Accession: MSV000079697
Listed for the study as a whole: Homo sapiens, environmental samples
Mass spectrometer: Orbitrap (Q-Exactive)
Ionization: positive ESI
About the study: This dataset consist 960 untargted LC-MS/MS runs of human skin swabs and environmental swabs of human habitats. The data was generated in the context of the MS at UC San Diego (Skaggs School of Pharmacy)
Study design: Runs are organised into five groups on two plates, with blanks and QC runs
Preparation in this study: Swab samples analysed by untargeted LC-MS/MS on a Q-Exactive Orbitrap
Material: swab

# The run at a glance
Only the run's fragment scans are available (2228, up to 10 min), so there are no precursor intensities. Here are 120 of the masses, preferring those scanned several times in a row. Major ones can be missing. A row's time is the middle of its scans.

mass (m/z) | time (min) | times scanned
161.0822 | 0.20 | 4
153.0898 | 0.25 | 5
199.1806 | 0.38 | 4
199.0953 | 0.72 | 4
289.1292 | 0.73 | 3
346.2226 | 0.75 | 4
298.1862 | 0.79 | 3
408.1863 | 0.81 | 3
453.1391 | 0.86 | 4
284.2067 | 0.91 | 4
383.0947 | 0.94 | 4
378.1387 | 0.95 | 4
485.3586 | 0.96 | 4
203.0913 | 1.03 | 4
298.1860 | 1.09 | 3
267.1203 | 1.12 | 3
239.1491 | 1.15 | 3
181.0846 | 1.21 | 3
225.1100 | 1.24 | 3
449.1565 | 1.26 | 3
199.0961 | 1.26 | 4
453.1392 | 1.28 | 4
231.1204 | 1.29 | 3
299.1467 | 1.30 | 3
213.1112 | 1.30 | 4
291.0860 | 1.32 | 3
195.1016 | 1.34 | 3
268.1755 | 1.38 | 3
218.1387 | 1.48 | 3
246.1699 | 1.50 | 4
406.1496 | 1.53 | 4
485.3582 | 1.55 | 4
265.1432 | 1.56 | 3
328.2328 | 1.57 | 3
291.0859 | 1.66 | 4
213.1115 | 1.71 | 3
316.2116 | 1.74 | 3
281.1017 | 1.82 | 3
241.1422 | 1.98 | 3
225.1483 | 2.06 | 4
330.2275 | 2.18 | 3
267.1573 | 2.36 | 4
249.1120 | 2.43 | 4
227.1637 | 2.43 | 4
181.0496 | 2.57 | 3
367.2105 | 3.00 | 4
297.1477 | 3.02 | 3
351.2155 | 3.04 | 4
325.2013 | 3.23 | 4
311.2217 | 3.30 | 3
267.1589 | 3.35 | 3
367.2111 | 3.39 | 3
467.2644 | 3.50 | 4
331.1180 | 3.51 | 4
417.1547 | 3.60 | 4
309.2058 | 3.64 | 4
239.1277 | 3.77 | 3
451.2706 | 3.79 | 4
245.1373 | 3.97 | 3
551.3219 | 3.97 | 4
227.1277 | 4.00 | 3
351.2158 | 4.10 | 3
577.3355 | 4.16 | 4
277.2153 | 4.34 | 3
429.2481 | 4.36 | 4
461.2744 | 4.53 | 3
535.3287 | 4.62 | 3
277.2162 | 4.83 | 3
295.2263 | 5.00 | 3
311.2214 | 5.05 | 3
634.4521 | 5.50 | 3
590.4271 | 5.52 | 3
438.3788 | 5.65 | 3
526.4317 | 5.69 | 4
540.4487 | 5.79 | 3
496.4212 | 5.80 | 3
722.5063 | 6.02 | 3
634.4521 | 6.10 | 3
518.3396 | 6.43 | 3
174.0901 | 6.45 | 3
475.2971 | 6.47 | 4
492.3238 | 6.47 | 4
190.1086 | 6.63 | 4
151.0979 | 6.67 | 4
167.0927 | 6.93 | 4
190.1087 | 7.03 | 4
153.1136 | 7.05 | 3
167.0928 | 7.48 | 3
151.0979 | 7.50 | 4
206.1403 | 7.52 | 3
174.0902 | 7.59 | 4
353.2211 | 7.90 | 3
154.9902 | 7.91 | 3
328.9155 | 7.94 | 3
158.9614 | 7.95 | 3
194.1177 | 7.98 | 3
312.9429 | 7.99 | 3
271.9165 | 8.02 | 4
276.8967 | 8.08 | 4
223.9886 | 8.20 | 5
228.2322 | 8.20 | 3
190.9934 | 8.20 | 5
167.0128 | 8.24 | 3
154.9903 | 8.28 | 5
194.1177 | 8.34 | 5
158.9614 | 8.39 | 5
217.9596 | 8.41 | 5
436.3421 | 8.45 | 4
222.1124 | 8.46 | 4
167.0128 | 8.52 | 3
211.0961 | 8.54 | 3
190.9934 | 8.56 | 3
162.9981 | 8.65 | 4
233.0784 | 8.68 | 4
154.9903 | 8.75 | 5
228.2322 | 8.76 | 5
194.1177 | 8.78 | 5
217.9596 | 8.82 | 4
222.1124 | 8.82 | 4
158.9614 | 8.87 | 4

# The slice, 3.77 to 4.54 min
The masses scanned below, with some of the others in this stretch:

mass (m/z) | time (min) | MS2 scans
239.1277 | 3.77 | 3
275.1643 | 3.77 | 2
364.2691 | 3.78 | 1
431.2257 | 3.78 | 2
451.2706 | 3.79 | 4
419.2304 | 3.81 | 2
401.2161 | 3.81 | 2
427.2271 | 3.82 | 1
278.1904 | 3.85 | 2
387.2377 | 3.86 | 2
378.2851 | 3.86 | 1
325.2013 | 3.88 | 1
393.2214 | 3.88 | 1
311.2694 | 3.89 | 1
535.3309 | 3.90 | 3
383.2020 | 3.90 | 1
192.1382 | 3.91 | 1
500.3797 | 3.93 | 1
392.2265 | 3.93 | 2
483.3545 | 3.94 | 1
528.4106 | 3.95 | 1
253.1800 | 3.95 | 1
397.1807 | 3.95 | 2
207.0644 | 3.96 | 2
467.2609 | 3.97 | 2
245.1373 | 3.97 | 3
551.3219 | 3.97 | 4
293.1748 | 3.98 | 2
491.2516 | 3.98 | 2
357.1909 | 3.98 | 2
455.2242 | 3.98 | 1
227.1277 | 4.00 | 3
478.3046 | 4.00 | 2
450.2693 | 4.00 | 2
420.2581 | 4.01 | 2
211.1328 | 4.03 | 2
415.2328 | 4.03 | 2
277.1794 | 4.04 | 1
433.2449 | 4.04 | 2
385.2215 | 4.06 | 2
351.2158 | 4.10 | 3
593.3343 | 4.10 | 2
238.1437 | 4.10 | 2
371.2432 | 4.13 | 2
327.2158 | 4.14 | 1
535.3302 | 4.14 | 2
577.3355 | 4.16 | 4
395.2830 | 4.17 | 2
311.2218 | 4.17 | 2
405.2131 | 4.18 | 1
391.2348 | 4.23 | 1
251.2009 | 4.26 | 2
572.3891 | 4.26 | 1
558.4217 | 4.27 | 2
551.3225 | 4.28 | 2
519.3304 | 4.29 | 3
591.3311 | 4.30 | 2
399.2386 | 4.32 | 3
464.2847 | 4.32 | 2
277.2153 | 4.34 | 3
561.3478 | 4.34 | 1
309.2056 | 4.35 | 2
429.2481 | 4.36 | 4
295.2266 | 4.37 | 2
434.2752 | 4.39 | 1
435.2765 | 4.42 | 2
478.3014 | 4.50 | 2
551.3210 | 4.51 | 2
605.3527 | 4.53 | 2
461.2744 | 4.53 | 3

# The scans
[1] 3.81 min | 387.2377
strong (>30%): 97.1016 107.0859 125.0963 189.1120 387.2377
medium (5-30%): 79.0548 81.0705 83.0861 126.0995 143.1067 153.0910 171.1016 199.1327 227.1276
Composition C20H35O7+; not identified further.
Peak formulas, by exact mass: 387.2377 C20H35O7+ precursor; 227.1276 C12H19O4+; 199.1327 C11H19O3+; 189.1120 C9H17O4+; 171.1016 C9H15O3+; 153.0910 C9H13O2+; 143.1067 C8H15O2+; 107.0859 C8H11+; 97.1016 C7H13+; 83.0861 C6H11+; 81.0705 C6H9+; 79.0548 C6H7+

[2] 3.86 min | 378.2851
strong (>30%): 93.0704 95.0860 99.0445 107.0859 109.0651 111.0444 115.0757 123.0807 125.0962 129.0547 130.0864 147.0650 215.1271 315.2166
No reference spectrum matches. Candidate ion formulas, none certain: C19H40NO6+ 0.71. Under C19H40NO6+: fragments: 315.2166 C17H31O5+, 147.0650 C6H11O4+, 129.0547 C6H9O3+, 115.0757 C6H11O2+, 111.0444 C6H7O2+, 109.0651 C7H9O+, 107.0859 C8H11+, 99.0445 C5H7O2+, 95.0860 C7H11+, 93.0704 C7H9+.

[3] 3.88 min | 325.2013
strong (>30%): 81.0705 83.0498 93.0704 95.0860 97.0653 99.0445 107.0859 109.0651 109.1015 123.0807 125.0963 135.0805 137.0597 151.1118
Composition C18H29O5+; not identified further.
Peak formulas, by exact mass: 151.1118 C10H15O+; 137.0597 C8H9O2+; 109.1015 C8H13+; 109.0651 C7H9O+; 107.0859 C8H11+; 99.0445 C5H7O2+; 97.0653 C6H9O+; 95.0860 C7H11+; 93.0704 C7H9+; 83.0498 C5H7O+; 81.0705 C6H9+

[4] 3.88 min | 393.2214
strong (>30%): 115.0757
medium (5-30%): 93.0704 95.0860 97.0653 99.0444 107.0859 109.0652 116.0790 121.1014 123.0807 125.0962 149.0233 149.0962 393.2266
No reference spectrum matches. Formula: undetermined. Small ions: 115.0757 C6H11O2+, 109.0652 C7H9O+, 107.0859 C8H11+, 99.0444 C5H7O2+, 97.0653 C6H9O+, 95.0860 C7H11+, 93.0704 C7H9+.

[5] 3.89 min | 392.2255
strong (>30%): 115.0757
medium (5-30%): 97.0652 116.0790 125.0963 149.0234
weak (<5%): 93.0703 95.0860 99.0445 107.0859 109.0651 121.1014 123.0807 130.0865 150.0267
Likely formula C18H30O8 ([M+NH4]+, ion C18H34NO8+). A better scan would help confirm this.
Candidates for C18H30O8 [M+NH4]+, with the chance of each: 6-[6-(5-carboxypentanoyloxy)hexoxy]-6-oxohexanoic acid, O=C(O)CCCCC(=O)OCCCCCCOC(=O)CCCCC(=O)O: 0.13; 6-[4-(5-carboxypentanoyloxy)hexoxy]-6-oxohexanoic acid, CCC(CCCOC(=O)CCCCC(=O)O)OC(=O)CCCCC(=O)O: 0.03; CC(CCCOC(=O)CCCCC(=O)O)COC(=O)CCCCC(=O)O: 0.03; 6-[5-(5-carboxypentanoyloxy)hexoxy]-6-oxohexanoic acid, CC(CCCCOC(=O)CCCCC(=O)O)OC(=O)CCCCC(=O)O: 0.03; CC(CCOC(=O)CCCCC(=O)O)CCOC(=O)CCCCC(=O)O: 0.03; none of these: 0.75
Peak formulas, by exact mass: 149.0234 C8H5O3+; 115.0757 C6H11O2+; 97.0652 C6H9O+; 95.0860 C7H11+

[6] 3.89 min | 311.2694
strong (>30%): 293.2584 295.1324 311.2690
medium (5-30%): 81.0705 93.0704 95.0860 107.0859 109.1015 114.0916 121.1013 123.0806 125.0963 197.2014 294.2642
Best ion formula, uncertain: C18H35N2O2+. A better scan would help confirm this.
Peak formulas, by exact mass: 311.2690 C18H35N2O2+ precursor; 293.2584 C18H33N2O+ loss of H2O; 197.2014 C12H25N2+; 114.0916 C6H12NO+; 109.1015 C8H13+; 107.0859 C8H11+; 95.0860 C7H11+; 93.0704 C7H9+; 81.0705 C6H9+

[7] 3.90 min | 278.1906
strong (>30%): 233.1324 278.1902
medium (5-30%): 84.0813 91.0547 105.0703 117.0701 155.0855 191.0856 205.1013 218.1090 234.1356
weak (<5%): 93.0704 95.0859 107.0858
Level 3: C20H23N | [M+H]+ | Amitriptyline or isomer | CN(C)CCC=C1c2ccccc2CCc2ccccc21. Class: Benzenoids > Dibenzocycloheptenes.
Peak formulas, by exact mass: 278.1902 C20H24N+ precursor; 233.1324 C18H17+ loss of C2H7N; 218.1090 C17H14+•; 205.1013 C16H13+ loss of C4H11N; 191.0856 C15H11+ loss of C5H13N; 155.0855 C12H11+; 117.0701 C9H9+; 105.0703 C8H9+; 91.0547 C7H7+; 84.0813 C5H10N+

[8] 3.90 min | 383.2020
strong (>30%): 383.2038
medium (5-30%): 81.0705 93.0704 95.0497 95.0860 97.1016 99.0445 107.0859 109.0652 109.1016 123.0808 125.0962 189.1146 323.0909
Best ion formula, uncertain: C18H32NaO7+. The call may need more than this one scan.
Candidates for C18H32O7 [M+Na]+, with the chance of each: Tributyl citrate, CCCCOC(=O)CC(O)(CC(=O)OCCCC)C(=O)OCCCC: 0.36; none of these: 0.64
Peak formulas, by exact mass: 383.2038 C18H32NaO7+ precursor; 109.1016 C8H13+; 109.0652 C7H9O+; 107.0859 C8H11+; 99.0445 C5H7O2+; 97.1016 C7H13+; 95.0860 C7H11+; 95.0497 C6H7O+; 93.0704 C7H9+; 81.0705 C6H9+

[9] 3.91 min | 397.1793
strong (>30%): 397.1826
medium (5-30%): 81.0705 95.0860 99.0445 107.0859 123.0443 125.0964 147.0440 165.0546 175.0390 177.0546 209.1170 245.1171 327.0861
Comes out with scan 5, and the two masses fit one molecule, C18H30O8, as [M+NH4]+ there and [M+Na]+ here. From this scan alone: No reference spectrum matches. Candidate ion formulas, none certain: C27H25O3+ 0.70. Under C27H25O3+: fragment formulas: 245.1171 C15H17O3+, 209.1170 C12H17O3+, 177.0546 C10H9O3+, 175.0390 C10H7O3+, 165.0546 C9H9O3+, 147.0440 C9H7O2+, 123.0443 C7H7O2+, 107.0859 C8H11+, 99.0445 C5H7O2+, 95.0860 C7H11+, 81.0705 C6H9+.

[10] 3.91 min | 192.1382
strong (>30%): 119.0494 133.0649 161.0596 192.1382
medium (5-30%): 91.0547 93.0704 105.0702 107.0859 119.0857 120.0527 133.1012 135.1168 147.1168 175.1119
Composition C12H18NO+; not identified further.
Peak formulas, by exact mass: 192.1382 C12H18NO+ precursor; 175.1119 C12H15O+ loss of NH3; 147.1168 C11H15+ loss of CH3NO; 135.1168 C10H15+ loss of C2H3NO; 133.1012 C10H13+ loss of C2H5NO; 133.0649 C9H9O+ loss of C3H9N; 119.0857 C9H11+ loss of C3H7NO; 119.0494 C8H7O+ loss of C4H11N; 107.0859 C8H11+ loss of C4H7NO; 105.0702 C8H9+ loss of C4H9NO; 93.0704 C7H9+ loss of C5H9NO; 91.0547 C7H7+

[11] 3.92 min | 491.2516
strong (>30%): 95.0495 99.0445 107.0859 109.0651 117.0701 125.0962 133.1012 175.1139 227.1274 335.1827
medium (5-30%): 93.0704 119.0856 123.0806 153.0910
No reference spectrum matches. Formula: undetermined. Small ions: 133.1012 C10H13+, 119.0856 C9H11+, 117.0701 C9H9+, 109.0651 C7H9O+, 107.0859 C8H11+, 99.0445 C5H7O2+, 95.0495 C6H7O+, 93.0704 C7H9+.

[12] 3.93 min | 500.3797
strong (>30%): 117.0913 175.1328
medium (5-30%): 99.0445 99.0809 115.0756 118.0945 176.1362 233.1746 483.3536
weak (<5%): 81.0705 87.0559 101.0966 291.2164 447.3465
Likely PPG (8), CC(O)COC(C)COC(C)COC(C)COC(C)COC(C)COC(C)COC(C)CO (C24H50O9, [M+NH4]+). Class: Organooxygen compounds.
Candidates for C24H50O9 [M+NH4]+, with the chance of each: PPG (8), CC(O)COC(C)COC(C)COC(C)COC(C)COC(C)COC(C)COC(C)CO: 0.74; OCCCOCCCOCCCOCCCOCCCOCCCOCCCOCCCO: 0.05; CC(O)COC(C)COC(C)COC(C)COCC(C)OCC(C)OCC(C)OCC(C)O: 0.04; none of these: 0.17
Peak formulas, by exact mass: 483.3536 C24H51O9+ loss of NH3; 233.1746 C12H25O4+; 175.1328 C9H19O3+; 117.0913 C6H13O2+; 115.0756 C6H11O2+; 101.0966 C6H13O+; 99.0809 C6H11O+; 99.0445 C5H7O2+

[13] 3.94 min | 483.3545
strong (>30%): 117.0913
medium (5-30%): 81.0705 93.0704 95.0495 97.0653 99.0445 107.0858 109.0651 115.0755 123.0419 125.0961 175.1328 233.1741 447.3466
Comes out with scan 12, and together they fit one molecule, C24H50O9, as [M+NH4]+ there and [M+H]+ here. Tentatively PPG (8), CC(O)COC(C)COC(C)COC(C)COC(C)COC(C)COC(C)COC(C)CO (C24H50O9, [M+H]+). Class: Organooxygen compounds. A better scan would help confirm this.
Candidates for C24H50O9 [M+H]+, with the chance of each: PPG (8), CC(O)COC(C)COC(C)COC(C)COC(C)COC(C)COC(C)COC(C)CO: 0.53; none of these: 0.47
Peak formulas, by exact mass: 233.1741 C12H25O4+; 175.1328 C9H19O3+; 117.0913 C6H13O2+; 115.0755 C6H11O2+; 109.0651 C7H9O+; 107.0858 C8H11+; 99.0445 C5H7O2+; 97.0653 C6H9O+; 95.0495 C6H7O+; 93.0704 C7H9+; 81.0705 C6H9+

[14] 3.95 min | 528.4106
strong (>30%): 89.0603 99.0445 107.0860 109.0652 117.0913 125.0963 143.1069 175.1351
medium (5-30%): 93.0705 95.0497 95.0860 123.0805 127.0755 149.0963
Best ion formula, uncertain: C26H58NO9+. Class: Organooxygen compounds. A better scan would help confirm this.
Peak formulas, by exact mass: 175.1351 C12H17N+•; 143.1069 C8H15O2+; 127.0755 C7H11O2+; 117.0913 C6H13O2+; 109.0652 C7H9O+; 107.0860 C8H11+; 99.0445 C5H7O2+; 95.0860 C7H11+; 95.0497 C6H7O+; 93.0705 C7H9+; 89.0603 C4H9O2+

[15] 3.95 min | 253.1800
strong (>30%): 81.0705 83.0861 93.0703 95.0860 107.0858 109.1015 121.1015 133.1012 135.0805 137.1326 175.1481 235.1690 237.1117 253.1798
Likely formula C15H24O3 ([M+H]+, ion C15H25O3+).
Peak formulas, by exact mass: 253.1798 C15H25O3+ precursor; 235.1690 C15H23O2+ loss of H2O; 175.1481 C13H19+ loss of C2H6O3; 137.1326 C10H17+; 133.1012 C10H13+; 109.1015 C8H13+; 107.0858 C8H11+; 95.0860 C7H11+; 93.0703 C7H9+; 83.0861 C6H11+; 81.0705 C6H9+

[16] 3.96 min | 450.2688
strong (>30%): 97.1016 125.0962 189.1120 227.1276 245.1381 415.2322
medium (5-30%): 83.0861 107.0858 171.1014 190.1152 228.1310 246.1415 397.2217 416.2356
Best ion formula, uncertain: C21H40NO9+.
Peak formulas, by exact mass: 415.2322 C21H35O8+ loss of H2O + NH3; 397.2217 C21H33O7+ loss of 2 H2O + NH3; 245.1381 C12H21O5+; 227.1276 C12H19O4+; 189.1120 C9H17O4+; 171.1014 C9H15O3+; 107.0858 C8H11+; 97.1016 C7H13+; 83.0861 C6H11+

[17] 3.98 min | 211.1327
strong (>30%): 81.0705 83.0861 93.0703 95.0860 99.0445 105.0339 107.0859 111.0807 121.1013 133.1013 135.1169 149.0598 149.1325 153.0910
Composition C12H19O3+; not identified further.
Peak formulas, by exact mass: 153.0910 C9H13O2+ loss of C3H6O; 149.1325 C11H17+ loss of CH2O3; 149.0598 C9H9O2+; 135.1169 C10H15+ loss of C2H4O3; 133.1013 C10H13+ loss of C2H6O3; 111.0807 C7H11O+; 107.0859 C8H11+; 105.0339 C7H5O+; 99.0445 C5H7O2+; 95.0860 C7H11+; 93.0703 C7H9+; 83.0861 C6H11+; 81.0705 C6H9+

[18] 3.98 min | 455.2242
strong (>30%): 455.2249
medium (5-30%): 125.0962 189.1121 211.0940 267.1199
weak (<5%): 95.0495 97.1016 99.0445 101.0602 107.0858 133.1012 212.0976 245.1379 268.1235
Best ion formula, uncertain: C21H36NaO9+.
Peak formulas, by exact mass: 455.2249 C21H36NaO9+ precursor; 267.1199 C12H20NaO5+; 245.1379 C12H21O5+; 211.0940 C9H16NaO4+; 189.1121 C9H17O4+; 133.1012 C10H13+; 107.0858 C8H11+; 101.0602 C5H9O2+; 99.0445 C5H7O2+; 97.1016 C7H13+; 95.0495 C6H7O+

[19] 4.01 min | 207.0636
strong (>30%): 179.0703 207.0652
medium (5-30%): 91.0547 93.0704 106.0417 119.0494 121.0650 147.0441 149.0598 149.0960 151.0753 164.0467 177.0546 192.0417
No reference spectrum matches. Formula: undetermined. Small ions: 121.0650 C8H9O+, 93.0704 C7H9+, 91.0547 C7H7+. Commonly read as 91.0547 (benzyl or tropylium), though other structures fit.

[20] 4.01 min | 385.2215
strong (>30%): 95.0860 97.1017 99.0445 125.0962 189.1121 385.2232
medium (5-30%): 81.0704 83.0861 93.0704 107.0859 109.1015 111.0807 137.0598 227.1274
Best ion formula, uncertain: C20H33O7+. Another ion of the same compound would help confirm this.
Peak formulas, by exact mass: 385.2232 C20H33O7+ precursor; 227.1274 C12H19O4+; 189.1121 C9H17O4+; 137.0598 C8H9O2+; 111.0807 C7H11O+; 109.1015 C8H13+; 107.0859 C8H11+; 99.0445 C5H7O2+; 97.1017 C7H13+; 95.0860 C7H11+; 93.0704 C7H9+; 83.0861 C6H11+; 81.0704 C6H9+

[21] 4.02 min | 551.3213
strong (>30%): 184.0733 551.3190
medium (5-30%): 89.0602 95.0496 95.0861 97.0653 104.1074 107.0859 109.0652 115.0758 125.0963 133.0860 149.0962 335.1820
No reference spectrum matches. Formula: undetermined. Small ions: 133.0860 C6H13O3+, 115.0758 C6H11O2+, 109.0652 C7H9O+, 107.0859 C8H11+, 104.1074 C5H14NO+, 97.0653 C6H9O+, 95.0861 C7H11+, 95.0496 C6H7O+, 89.0602 C4H9O2+. Commonly read as 133.0860 (polyethylene glycol unit), 104.1074 (choline), 89.0602 (polyethylene glycol unit), though other structures fit.

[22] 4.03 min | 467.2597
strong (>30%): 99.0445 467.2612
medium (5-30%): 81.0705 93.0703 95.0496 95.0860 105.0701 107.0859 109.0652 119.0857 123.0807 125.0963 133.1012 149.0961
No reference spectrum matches. Formula: undetermined. Small ions: 133.1012 C10H13+, 119.0857 C9H11+, 109.0652 C7H9O+, 107.0859 C8H11+, 105.0701 C8H9+, 99.0445 C5H7O2+, 95.0860 C7H11+, 95.0496 C6H7O+, 93.0703 C7H9+, 81.0705 C6H9+.

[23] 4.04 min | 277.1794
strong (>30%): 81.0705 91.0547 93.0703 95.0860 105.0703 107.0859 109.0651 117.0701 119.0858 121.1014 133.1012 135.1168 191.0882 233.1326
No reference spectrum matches. Formula: undetermined. Small ions: 135.1168 C10H15+, 133.1012 C10H13+, 119.0858 C9H11+, 117.0701 C9H9+, 109.0651 C7H9O+, 107.0859 C8H11+, 105.0703 C8H9+, 95.0860 C7H11+, 93.0703 C7H9+, 91.0547 C7H7+, 81.0705 C6H9+. Commonly read as 91.0547 (benzyl or tropylium), though other structures fit.

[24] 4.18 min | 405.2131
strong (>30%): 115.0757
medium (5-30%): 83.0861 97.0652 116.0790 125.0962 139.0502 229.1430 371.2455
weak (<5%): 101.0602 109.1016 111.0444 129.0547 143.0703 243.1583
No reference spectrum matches. Candidate ion formulas, none certain: C19H33O9+ 0.20. Small ions: 139.0502 C6H7N2O2+, 115.0757 C6H11O2+, 97.0652 C6H9O+, 83.0861 C6H11+.

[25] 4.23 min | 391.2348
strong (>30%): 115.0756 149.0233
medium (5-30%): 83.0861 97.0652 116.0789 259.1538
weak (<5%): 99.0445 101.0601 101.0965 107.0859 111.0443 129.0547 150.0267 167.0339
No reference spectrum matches. Formula: undetermined. Small ions: 115.0756 C6H11O2+, 97.0652 C6H9O+, 83.0861 C6H11+.

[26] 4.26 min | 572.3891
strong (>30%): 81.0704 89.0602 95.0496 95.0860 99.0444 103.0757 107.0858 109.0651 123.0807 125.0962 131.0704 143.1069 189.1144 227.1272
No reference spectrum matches. Candidate ion formulas, none certain: C29H54N3O8+ 0.19. Small ions: 143.1069 C8H15O2+, 131.0704 C6H11O3+, 109.0651 C7H9O+, 107.0858 C8H11+, 103.0757 C5H11O2+, 99.0444 C5H7O2+, 95.0860 C7H11+, 95.0496 C6H7O+, 89.0602 C4H9O2+, 81.0704 C6H9+. Commonly read as 89.0602 (polyethylene glycol unit), though other structures fit.

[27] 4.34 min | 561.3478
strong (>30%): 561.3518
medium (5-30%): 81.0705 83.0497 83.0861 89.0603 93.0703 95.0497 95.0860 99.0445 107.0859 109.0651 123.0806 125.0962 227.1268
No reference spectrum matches. Candidate ion formulas, none certain: C26H49N4O9+ 0.15. Small ions: 109.0651 C7H9O+, 107.0859 C8H11+, 99.0445 C5H7O2+, 95.0860 C7H11+, 95.0497 C6H7O+, 93.0703 C7H9+, 89.0603 C4H9O2+, 83.0861 C6H11+, 83.0497 C5H7O+, 81.0705 C6H9+. Commonly read as 89.0603 (polyethylene glycol unit), though other structures fit.

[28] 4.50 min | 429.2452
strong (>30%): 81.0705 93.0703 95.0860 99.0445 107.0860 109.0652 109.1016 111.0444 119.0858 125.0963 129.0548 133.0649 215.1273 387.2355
Possibly a dimer of the ion at 215.1273. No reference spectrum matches. Formula: undetermined. Precursor loses C2H2O to 387.2355. Small ions: 129.0548 C6H9O3+, 119.0858 C9H11+, 111.0444 C6H7O2+, 109.1016 C8H13+, 109.0652 C7H9O+, 107.0860 C8H11+, 99.0445 C5H7O2+, 95.0860 C7H11+, 93.0703 C7H9+, 81.0705 C6H9+.

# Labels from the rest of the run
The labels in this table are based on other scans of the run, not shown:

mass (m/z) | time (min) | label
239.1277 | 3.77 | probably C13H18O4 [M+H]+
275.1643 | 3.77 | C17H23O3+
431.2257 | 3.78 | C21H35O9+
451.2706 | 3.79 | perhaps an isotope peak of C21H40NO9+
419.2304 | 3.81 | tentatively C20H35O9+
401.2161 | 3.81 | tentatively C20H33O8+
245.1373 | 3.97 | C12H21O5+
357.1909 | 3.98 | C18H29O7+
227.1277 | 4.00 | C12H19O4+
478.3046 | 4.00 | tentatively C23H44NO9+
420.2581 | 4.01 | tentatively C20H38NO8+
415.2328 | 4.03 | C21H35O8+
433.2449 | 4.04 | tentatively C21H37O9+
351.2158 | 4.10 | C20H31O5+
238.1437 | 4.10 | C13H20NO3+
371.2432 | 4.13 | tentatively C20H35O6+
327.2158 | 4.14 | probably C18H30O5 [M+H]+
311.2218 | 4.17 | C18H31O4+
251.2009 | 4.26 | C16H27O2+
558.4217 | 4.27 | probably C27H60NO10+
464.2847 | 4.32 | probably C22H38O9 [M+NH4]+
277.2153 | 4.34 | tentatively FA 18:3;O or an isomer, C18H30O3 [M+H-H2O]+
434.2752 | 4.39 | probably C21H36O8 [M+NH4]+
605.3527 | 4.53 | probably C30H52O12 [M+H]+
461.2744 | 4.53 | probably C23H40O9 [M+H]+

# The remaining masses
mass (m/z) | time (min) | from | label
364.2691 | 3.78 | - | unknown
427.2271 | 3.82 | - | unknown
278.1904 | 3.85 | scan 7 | tentatively Amitriptyline or an isomer, C20H23N [M+H]+
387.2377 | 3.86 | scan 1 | C20H35O7+
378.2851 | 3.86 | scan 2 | unknown
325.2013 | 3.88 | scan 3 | C18H29O5+
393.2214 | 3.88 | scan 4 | unknown
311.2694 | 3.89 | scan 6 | tentatively C18H35N2O2+
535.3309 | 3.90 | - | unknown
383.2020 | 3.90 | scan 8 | tentatively C18H32NaO7+
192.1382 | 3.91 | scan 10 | C12H18NO+
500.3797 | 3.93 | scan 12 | likely PPG (8), C24H50O9 [M+NH4]+, usually a lab contaminant
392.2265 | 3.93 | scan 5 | probably C18H30O8 [M+NH4]+
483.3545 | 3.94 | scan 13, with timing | probably [M+H]+ of the molecule that gives 500.3797 (likely PPG (8)), usually a lab contaminant
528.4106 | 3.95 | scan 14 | tentatively C26H58NO9+
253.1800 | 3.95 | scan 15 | probably C15H24O3 [M+H]+
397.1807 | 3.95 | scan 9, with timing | probably [M+Na]+ of the molecule that gives 392.2265 (C18H30O8)
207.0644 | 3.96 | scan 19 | unknown
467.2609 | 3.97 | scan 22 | unknown
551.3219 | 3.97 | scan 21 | unknown
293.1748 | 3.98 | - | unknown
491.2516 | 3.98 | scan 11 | unknown
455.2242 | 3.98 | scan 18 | tentatively C21H36NaO9+
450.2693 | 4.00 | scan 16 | tentatively C21H40NO9+
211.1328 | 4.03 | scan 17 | C12H19O3+
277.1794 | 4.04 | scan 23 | unknown
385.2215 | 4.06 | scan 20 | tentatively C20H33O7+
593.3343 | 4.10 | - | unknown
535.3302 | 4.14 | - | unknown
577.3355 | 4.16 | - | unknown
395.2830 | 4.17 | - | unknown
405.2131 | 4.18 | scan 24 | unknown
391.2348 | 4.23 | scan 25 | unknown
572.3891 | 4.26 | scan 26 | unknown
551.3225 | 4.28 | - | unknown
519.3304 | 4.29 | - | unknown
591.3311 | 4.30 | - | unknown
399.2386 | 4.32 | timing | probably [M+H-H2O]+ of the molecule that gives 434.2752 (C21H36O8)
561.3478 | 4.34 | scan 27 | unknown
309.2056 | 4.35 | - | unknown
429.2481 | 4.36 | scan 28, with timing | probably [M+H-H2O]+ of the molecule that gives 464.2847 (C22H38O9)
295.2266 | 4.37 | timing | probably [M+H]+ of the molecule that gives 277.2153 (tentatively FA 18:3;O or an isomer)
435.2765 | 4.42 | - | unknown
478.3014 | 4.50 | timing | probably [M+NH4]+ of the molecule that gives 461.2744 (C23H40O9)
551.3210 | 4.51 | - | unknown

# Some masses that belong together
- At 3.93 min, 2 masses probably come from one molecule, likely PPG (8) (C24H50O9), usually a lab contaminant: 500.3797 [M+NH4]+ and 483.3545 [M+H]+.
- At 3.93 min, 2 masses probably come from one molecule, C18H30O8: 392.2265 [M+NH4]+ and 397.1807 [M+Na]+.
- At 4.32 min, 2 masses probably come from one molecule, C22H38O9: 464.2847 [M+NH4]+ and 429.2481 [M+H-H2O]+.
- At 4.34 min, 2 masses probably come from one molecule, tentatively FA 18:3;O or an isomer (C18H30O3): 277.2153 [M+H-H2O]+ and 295.2266 [M+H]+.
- At 4.39 min, 2 masses probably come from one molecule, C21H36O8: 434.2752 [M+NH4]+ and 399.2386 [M+H-H2O]+.
- At 4.53 min, 2 masses probably come from one molecule, C23H40O9: 461.2744 [M+H]+ and 478.3014 [M+NH4]+.